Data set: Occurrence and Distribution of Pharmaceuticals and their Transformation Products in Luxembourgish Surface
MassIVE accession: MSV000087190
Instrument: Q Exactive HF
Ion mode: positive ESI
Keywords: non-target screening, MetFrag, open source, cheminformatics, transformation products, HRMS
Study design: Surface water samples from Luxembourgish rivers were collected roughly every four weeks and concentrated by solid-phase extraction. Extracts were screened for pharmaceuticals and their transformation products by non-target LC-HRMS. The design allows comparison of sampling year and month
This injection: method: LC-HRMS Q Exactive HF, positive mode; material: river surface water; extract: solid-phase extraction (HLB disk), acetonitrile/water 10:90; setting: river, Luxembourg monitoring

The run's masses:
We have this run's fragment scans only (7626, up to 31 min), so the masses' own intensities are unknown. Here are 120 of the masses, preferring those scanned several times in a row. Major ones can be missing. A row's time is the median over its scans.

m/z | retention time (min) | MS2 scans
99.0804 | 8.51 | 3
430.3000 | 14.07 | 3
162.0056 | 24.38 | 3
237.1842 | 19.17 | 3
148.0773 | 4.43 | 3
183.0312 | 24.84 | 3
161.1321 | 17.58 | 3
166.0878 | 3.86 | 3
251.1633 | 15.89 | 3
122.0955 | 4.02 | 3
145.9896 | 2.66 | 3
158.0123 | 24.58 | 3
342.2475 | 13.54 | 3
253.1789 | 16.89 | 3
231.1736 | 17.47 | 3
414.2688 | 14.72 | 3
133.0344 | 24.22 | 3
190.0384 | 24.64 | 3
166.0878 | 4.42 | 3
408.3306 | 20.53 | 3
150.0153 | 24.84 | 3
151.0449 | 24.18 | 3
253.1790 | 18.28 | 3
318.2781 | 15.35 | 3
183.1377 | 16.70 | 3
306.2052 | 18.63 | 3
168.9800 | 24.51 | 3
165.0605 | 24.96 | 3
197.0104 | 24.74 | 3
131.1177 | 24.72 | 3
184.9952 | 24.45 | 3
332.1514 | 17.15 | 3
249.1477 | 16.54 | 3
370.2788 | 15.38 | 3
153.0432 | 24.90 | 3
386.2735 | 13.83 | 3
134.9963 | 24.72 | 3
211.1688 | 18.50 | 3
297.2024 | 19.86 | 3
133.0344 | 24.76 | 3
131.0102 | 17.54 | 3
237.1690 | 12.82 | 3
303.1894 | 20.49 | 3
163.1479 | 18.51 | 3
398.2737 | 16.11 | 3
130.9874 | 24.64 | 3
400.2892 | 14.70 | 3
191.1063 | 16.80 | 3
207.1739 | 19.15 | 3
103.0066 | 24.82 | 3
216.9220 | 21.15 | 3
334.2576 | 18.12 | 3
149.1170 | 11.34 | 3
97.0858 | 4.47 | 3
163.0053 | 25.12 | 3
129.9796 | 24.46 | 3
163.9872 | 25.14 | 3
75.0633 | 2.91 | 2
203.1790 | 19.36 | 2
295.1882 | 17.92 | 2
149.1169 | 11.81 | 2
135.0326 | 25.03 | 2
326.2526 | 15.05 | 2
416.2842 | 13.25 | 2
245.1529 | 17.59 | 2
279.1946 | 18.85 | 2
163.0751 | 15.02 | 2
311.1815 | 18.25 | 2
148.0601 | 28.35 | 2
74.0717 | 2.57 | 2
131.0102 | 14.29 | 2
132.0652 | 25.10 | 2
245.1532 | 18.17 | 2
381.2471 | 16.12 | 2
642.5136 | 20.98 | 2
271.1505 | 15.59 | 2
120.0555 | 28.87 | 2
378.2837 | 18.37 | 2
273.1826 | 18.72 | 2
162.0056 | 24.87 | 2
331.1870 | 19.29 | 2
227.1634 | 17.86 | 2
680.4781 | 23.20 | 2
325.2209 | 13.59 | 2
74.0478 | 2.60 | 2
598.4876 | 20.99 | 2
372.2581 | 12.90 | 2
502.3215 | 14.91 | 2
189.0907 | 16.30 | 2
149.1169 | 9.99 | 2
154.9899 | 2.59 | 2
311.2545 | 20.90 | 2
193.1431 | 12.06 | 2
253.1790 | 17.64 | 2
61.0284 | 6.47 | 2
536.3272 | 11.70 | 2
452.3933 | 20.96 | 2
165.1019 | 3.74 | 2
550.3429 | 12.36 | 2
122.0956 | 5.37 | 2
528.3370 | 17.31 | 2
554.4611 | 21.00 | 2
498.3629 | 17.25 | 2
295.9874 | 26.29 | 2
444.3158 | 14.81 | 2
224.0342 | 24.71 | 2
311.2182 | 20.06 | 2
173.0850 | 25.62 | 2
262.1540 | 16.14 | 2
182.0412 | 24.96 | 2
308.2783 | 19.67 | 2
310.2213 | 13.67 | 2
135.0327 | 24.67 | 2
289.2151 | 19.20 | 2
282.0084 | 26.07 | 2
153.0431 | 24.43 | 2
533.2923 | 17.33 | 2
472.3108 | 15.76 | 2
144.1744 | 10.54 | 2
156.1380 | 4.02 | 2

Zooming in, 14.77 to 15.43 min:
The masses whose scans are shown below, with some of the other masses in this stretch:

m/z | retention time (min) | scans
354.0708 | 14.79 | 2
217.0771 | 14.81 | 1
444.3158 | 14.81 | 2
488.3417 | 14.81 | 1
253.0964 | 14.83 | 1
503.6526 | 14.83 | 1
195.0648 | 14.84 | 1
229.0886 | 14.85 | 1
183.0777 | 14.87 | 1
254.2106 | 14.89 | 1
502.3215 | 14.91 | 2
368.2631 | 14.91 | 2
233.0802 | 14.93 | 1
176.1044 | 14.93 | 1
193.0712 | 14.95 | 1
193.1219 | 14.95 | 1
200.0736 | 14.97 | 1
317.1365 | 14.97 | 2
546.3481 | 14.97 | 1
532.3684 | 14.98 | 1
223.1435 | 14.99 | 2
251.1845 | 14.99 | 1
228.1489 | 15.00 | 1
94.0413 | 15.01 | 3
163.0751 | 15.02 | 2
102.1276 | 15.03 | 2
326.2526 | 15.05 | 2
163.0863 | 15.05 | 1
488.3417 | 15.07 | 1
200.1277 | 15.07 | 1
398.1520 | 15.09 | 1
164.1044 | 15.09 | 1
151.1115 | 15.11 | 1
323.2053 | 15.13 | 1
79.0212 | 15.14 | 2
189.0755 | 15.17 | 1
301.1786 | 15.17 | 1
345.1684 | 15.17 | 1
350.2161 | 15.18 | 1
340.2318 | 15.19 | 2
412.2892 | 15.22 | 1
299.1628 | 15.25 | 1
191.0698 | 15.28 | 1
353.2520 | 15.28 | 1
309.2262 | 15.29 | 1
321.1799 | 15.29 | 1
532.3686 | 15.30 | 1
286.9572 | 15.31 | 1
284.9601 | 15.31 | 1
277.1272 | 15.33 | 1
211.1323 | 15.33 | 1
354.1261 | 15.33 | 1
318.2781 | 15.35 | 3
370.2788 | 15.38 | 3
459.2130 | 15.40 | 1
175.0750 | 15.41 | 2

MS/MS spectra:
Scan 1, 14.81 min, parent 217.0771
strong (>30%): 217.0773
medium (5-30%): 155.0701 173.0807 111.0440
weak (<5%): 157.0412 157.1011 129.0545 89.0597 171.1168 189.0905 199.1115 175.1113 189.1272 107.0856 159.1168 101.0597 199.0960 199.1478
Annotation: Tentative composition C13H14OP+. A better scan would help confirm this.

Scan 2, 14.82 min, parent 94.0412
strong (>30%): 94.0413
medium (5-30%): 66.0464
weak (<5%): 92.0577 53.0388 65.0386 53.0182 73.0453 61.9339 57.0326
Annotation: Precursor loses CO to 66.0464. By mass alone: 65.0386 C5H5+, 53.0388 C4H5+.

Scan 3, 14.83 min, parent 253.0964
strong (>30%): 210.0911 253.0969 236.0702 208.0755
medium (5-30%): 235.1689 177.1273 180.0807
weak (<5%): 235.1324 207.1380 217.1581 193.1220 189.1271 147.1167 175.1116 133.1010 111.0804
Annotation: Tentatively 2-Hydroxycarbamazepine, NC(=O)N1c2ccccc2C=Cc2cc(O)ccc21 or a related isomer (C15H12N2O2, [M+H]+). (p = 0.64). Likely class: Benzazepines.
Peak assignments: 253.0969 precursor; 236.0702 C15H10NO2+ (NH3 lost); 210.0911 C14H12NO+ (HNCO lost); 208.0755 C14H10NO+ (CH3NO lost); 180.0807 C13H10N+ (C2H3NO2 lost)

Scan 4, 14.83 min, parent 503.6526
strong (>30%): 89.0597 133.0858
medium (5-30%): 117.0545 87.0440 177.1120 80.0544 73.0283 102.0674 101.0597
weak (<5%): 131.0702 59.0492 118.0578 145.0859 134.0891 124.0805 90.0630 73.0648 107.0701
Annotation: By mass alone: 117.0545 C5H9O3+, 89.0597 C4H9O2+, 87.0440 C4H7O2+, 73.0283 C3H5O2+. Possible markers: 89.0597 (polyethylene glycol unit).

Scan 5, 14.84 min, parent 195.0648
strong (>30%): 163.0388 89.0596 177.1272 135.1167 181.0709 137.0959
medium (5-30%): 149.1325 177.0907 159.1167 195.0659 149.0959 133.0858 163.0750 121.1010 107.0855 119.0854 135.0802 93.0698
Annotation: Ion C10H11O4+, likely [M+H]+ of C10H10O4; structure open.

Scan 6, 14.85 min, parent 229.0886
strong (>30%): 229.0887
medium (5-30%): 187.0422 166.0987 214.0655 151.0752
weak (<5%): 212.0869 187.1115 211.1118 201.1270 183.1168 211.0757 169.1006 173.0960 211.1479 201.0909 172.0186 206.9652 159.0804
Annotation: Tentative composition C11H17O3S+. (p = 0.63).
Peak assignments: 229.0887 precursor; 214.0655 C10H14O3S+•; 187.0422 C8H11O3S+ (C3H6 lost); 166.0987 C10H14O2+•; 151.0752 C9H11O2+ (C2H6OS lost)

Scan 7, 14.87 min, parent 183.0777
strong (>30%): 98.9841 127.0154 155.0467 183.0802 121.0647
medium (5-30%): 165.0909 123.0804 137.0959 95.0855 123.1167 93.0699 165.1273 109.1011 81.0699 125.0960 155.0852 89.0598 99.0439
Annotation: [M+H]+ of C6H15O4P; probably Triethyl phosphate, CCOP(=O)(OCC)OCC or a near isomer. (p = 0.73).
Peak assignments: 155.0467 C4H12O4P+ (C2H4 lost); 127.0154 C2H8O4P+ (C4H8 lost); 98.9841 H4O4P+ (C6H12 lost); 81.0699 C6H9+
Chance of each structure for C6H15O4P [M+H]+: Triethyl phosphate, CCOP(=O)(OCC)OCC 0.49; not listed 0.51

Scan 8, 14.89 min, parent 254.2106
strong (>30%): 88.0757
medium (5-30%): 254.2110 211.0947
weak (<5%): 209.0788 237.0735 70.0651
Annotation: Tentative composition C15H28NO2+. (p = 0.78).
Peak assignments: 254.2110 precursor; 88.0757 C4H10NO+

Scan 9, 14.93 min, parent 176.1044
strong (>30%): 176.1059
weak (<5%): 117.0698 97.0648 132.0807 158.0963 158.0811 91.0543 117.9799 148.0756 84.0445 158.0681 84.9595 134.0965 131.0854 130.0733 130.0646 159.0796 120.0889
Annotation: Tentative composition C9H15NNaO+. Another ion of the same compound would help confirm this.

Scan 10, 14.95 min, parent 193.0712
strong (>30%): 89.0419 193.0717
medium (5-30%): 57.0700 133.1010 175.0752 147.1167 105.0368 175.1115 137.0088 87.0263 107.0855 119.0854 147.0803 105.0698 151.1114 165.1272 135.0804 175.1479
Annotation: Tentative composition C7H13O6+. This spectrum alone may not be enough to confirm it.

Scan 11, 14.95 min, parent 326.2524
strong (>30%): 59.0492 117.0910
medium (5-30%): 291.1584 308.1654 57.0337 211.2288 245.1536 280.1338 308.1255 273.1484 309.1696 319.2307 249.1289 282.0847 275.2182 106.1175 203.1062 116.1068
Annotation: Tentative composition C15H36NO6+. Another ion of the same compound would help confirm this. (p = 0.77).
Peak assignments: 117.0910 C6H13O2+; 59.0492 C3H7O+; 57.0337 C3H5O+

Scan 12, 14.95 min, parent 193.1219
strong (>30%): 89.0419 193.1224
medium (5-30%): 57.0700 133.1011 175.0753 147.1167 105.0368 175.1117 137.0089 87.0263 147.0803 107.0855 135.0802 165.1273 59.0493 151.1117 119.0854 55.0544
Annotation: Composition C12H17O2+; not identified further.

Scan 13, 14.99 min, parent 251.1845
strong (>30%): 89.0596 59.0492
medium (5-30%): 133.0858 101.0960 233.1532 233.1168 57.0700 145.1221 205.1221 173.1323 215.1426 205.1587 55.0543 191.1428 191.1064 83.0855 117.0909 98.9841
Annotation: Tentatively Tetraethyleneglycol monobutyl ether, CCCCOCCOCCOCCOCCO or a related isomer (C12H26O5, [M+H]+). (p = 0.54). Likely class: Organooxygen compounds.
Peak assignments: 145.1221 C8H17O2+; 133.0858 C6H13O3+; 117.0909 C6H13O2+; 101.0960 C6H13O+; 89.0596 C4H9O2+; 83.0855 C6H11+; 59.0492 C3H7O+; 57.0700 C4H9+; 55.0543 C4H7+
Chance of each structure for C12H26O5 [M+H]+: Tetraethyleneglycol monobutyl ether, CCCCOCCOCCOCCOCCO 0.34; not listed 0.66

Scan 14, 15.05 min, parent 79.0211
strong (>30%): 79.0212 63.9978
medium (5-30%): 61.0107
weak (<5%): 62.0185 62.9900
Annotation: Best structure, with high confidence: Dimethyl sulfoxide, C[S+](C)[O-] (C2H6OS, [M+H]+). (p = 0.90).
Peak assignments: 79.0212 precursor; 61.0107 C2H5S+ (H2O lost)
Chance of each structure for C2H6OS [M+H]+: Dimethyl sulfoxide, C[S+](C)[O-] 0.90; not listed 0.10

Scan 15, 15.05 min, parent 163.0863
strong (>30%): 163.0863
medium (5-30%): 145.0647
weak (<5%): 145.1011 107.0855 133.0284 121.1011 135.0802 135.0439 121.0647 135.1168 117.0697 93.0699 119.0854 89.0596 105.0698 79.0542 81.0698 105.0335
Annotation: Ion C9H11N2O+, likely [M+H]+ of C9H10N2O; structure open.

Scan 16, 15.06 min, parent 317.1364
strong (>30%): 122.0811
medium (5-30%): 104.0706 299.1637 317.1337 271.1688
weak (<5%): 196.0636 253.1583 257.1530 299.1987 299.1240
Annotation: Tentative composition C16H22NaO5+. Another ion of the same compound would help confirm this. Much of the strong signal is not assigned to this ion.

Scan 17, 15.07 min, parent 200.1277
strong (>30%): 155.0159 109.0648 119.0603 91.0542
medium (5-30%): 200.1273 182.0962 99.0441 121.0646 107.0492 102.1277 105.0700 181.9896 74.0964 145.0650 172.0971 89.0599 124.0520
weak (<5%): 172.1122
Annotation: Tentative composition C10H18NO3+.

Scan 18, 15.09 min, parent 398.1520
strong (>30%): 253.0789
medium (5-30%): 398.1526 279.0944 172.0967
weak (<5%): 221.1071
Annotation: [M+H]+ of C21H23N3O3S, probably O=C(O)COCCN1CCN(C2=Nc3ccccc3Sc3ccccc32)CC1. (p = 0.75). Likely class: Benzothiazepines.
Peak assignments: 398.1526 precursor; 279.0944 C17H15N2S+; 253.0789 C15H13N2S+; 172.0967 C8H14NO3+
Chance of each structure for C21H23N3O3S [M+H]+: O=C(O)COCCN1CCN(C2=Nc3ccccc3Sc3ccccc32)CC1 0.75; not listed 0.25

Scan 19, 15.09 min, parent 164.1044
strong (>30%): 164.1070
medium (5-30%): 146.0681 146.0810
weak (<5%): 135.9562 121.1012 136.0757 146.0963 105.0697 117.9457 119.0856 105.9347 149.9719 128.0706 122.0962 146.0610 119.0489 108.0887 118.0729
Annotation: Ion C10H14NO+, likely [M+H]+ of C10H13NO; structure open.

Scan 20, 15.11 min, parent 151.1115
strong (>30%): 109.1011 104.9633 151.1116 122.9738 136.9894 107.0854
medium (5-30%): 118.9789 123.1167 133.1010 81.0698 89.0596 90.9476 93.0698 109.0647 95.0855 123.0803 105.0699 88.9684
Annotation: Tentative composition C10H15O+. (p = 0.56).
Peak assignments: 151.1116 precursor; 133.1010 C10H13+ (H2O lost); 123.1167 C9H15+ (CO lost); 123.0803 C8H11O+ (C2H4 lost); 109.1011 C8H13+ (C2H2O lost); 109.0647 C7H9O+ (C3H6 lost); 107.0854 C8H11+ (C2H4O lost); 105.0699 C8H9+ (C2H6O lost); 95.0855 C7H11+ (C3H4O lost); 93.0698 C7H9+ (C3H6O lost); 81.0698 C6H9+ (C4H6O lost)

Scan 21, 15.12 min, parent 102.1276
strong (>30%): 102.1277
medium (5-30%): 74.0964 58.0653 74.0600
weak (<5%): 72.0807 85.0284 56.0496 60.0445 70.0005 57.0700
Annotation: [M+H]+ of C6H15N, probably Triethylamine, CCN(CC)CC. (p = 0.75). Likely class: Organonitrogen compounds.
Peak assignments: 102.1277 precursor; 74.0964 C4H12N+ (C2H4 lost); 72.0807 C4H10N+ (C2H6 lost); 58.0653 C3H8N+ (C3H8 lost); 57.0700 C4H9+ (C2H7N lost)
Chance of each structure for C6H15N [M+H]+: Triethylamine, CCN(CC)CC 0.75; not listed 0.25

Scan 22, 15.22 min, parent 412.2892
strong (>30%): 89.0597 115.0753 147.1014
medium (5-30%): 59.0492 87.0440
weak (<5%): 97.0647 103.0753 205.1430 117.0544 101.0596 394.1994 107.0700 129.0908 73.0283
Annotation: Ion C19H42NO8+, likely [M+NH4]+ of C19H38O8; structure open. A better scan would help confirm this. (p = 0.88).
Peak assignments: 205.1430 C10H21O4+; 147.1014 C7H15O3+; 115.0753 C6H11O2+; 103.0753 C5H11O2+; 97.0647 C6H9O+; 89.0597 C4H9O2+; 87.0440 C4H7O2+; 59.0492 C3H7O+

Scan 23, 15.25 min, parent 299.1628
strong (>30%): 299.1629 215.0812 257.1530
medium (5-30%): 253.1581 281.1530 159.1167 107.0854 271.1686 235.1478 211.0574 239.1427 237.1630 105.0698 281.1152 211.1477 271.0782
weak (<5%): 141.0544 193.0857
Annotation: Composition C19H23O3+; not identified further. (p = 0.95).
Peak assignments: 299.1629 precursor; 281.1530 C19H21O2+ (H2O lost); 271.1686 C18H23O2+ (CO lost); 257.1530 C17H21O2+ (C2H2O lost); 253.1581 C18H21O+ (CH2O2 lost); 239.1427 C17H19O+ (C2H4O2 lost); 237.1630 C18H21+ (CH2O3 lost); 235.1478 C18H19+ (CH2O2 + H2O lost); 211.1477 C16H19+ (C3H4O3 lost); 193.0857 C11H13O3+; 159.1167 C12H15+; 141.0544 C7H9O3+; 107.0854 C8H11+; 105.0698 C8H9+

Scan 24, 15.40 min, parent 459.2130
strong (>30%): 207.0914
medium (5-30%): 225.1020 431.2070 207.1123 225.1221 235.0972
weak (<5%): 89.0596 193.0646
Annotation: Tentatively CCCCc1nc(C)c(CC(=O)O)c(=O)n1Cc1ccc(-c2ccccc2-c2nn[nH]n2)cc1 (C25H26N6O3, [M+H]+). (p = 0.53). Likely class: Benzene and substituted derivatives.
Peak assignments: 235.0972 C14H11N4+; 225.1020 C14H13N2O+; 207.1123 C11H15N2O2+; 207.0914 C14H11N2+
Chance of each structure for C25H26N6O3 [M+H]+: CCCCc1nc(C)c(CC(=O)O)c(=O)n1Cc1ccc(-c2ccccc2-c2nn[nH]n2)cc1 0.53; CC(O)CCC1=NC2(CCC(=O)C2)C(=O)N1Cc1ccc(-c2ccccc2-c2nn[nH]n2)cc1 (in silico) 0.03; not listed 0.44

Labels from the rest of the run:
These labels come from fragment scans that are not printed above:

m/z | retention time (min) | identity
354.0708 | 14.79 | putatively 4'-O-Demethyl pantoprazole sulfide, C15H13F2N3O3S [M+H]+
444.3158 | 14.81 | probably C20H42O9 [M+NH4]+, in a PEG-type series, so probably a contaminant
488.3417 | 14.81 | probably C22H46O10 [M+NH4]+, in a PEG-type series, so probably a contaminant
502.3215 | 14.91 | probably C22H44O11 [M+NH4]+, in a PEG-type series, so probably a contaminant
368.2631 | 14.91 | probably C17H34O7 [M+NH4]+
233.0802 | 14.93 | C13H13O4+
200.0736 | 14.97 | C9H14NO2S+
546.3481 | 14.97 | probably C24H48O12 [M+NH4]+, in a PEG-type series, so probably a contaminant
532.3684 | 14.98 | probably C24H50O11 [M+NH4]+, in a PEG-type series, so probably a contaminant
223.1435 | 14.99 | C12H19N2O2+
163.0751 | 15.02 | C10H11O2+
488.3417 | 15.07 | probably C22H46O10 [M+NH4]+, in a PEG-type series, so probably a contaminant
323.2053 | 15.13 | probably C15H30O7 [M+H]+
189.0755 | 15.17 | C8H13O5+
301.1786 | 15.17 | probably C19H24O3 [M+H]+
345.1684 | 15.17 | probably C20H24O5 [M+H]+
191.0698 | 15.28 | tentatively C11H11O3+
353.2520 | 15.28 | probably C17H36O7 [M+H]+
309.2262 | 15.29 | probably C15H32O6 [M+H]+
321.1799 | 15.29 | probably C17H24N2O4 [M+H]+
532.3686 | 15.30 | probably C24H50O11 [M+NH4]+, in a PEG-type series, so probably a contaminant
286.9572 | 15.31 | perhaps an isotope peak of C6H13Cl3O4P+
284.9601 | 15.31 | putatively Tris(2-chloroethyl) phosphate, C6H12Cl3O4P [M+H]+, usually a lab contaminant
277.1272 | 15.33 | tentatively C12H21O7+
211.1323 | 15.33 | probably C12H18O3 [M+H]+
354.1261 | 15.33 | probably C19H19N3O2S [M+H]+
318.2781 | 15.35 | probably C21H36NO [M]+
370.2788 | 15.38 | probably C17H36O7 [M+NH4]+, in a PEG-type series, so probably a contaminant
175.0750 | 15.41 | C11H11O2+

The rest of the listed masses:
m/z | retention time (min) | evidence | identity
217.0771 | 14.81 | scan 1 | tentatively C13H14OP+
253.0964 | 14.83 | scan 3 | tentatively 2-Hydroxycarbamazepine or an isomer, C15H12N2O2 [M+H]+
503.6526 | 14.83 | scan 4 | not assigned
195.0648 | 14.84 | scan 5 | probably C10H10O4 [M+H]+
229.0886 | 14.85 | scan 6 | tentatively C11H17O3S+
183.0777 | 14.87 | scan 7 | likely Triethyl phosphate or an isomer, C6H15O4P [M+H]+, usually a lab contaminant
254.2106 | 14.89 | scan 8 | tentatively C15H28NO2+
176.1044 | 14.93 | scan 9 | tentatively C9H15NNaO+
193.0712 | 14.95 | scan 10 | tentatively C7H13O6+
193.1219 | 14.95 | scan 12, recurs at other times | probably C12H17O2+ (perhaps background, or a peak's tail)
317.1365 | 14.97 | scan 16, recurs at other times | tentatively C16H22NaO5+ (the spectrum may be mixed) (perhaps background, or a peak's tail)
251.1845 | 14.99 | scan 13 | tentatively Tetraethyleneglycol monobutyl ether or an isomer, C12H26O5 [M+H]+, usually a lab contaminant
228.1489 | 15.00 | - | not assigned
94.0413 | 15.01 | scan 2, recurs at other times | not assigned (perhaps background, or a peak's tail)
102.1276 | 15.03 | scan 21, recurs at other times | likely Triethylamine, C6H15N [M+H]+, usually a lab contaminant (perhaps background, or a peak's tail)
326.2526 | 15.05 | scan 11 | tentatively C15H36NO6+, in a PEG-type series, so probably a contaminant
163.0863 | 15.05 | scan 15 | probably C9H10N2O [M+H]+
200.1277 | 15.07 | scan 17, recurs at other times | tentatively C10H18NO3+ (perhaps background, or a peak's tail)
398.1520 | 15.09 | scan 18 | likely O=C(O)COCCN1CCN(C2=Nc3ccccc3Sc3ccccc32)CC1, C21H23N3O3S [M+H]+
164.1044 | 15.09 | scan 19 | probably C10H13NO [M+H]+
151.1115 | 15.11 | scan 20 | tentatively C10H15O+
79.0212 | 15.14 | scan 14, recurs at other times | Dimethyl sulfoxide, C2H6OS [M+H]+, usually a lab contaminant (perhaps background, or a peak's tail)
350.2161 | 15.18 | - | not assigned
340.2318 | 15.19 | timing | probably [M+NH4]+ of the molecule that gives 323.2053 (C15H30O7)
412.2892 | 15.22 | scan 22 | probably C19H38O8 [M+NH4]+
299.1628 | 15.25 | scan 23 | C19H23O3+
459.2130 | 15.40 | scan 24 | tentatively CCCCc1nc(C)c(CC(=O)O)c(=O)n1Cc1ccc(-c2ccccc2-c2nn[nH]n2)cc1, C25H26N6O3 [M+H]+

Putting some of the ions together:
- At 15.13 min, 2 masses probably come from one molecule, C15H30O7: 323.2053 [M+H]+ and 340.2318 [M+NH4]+.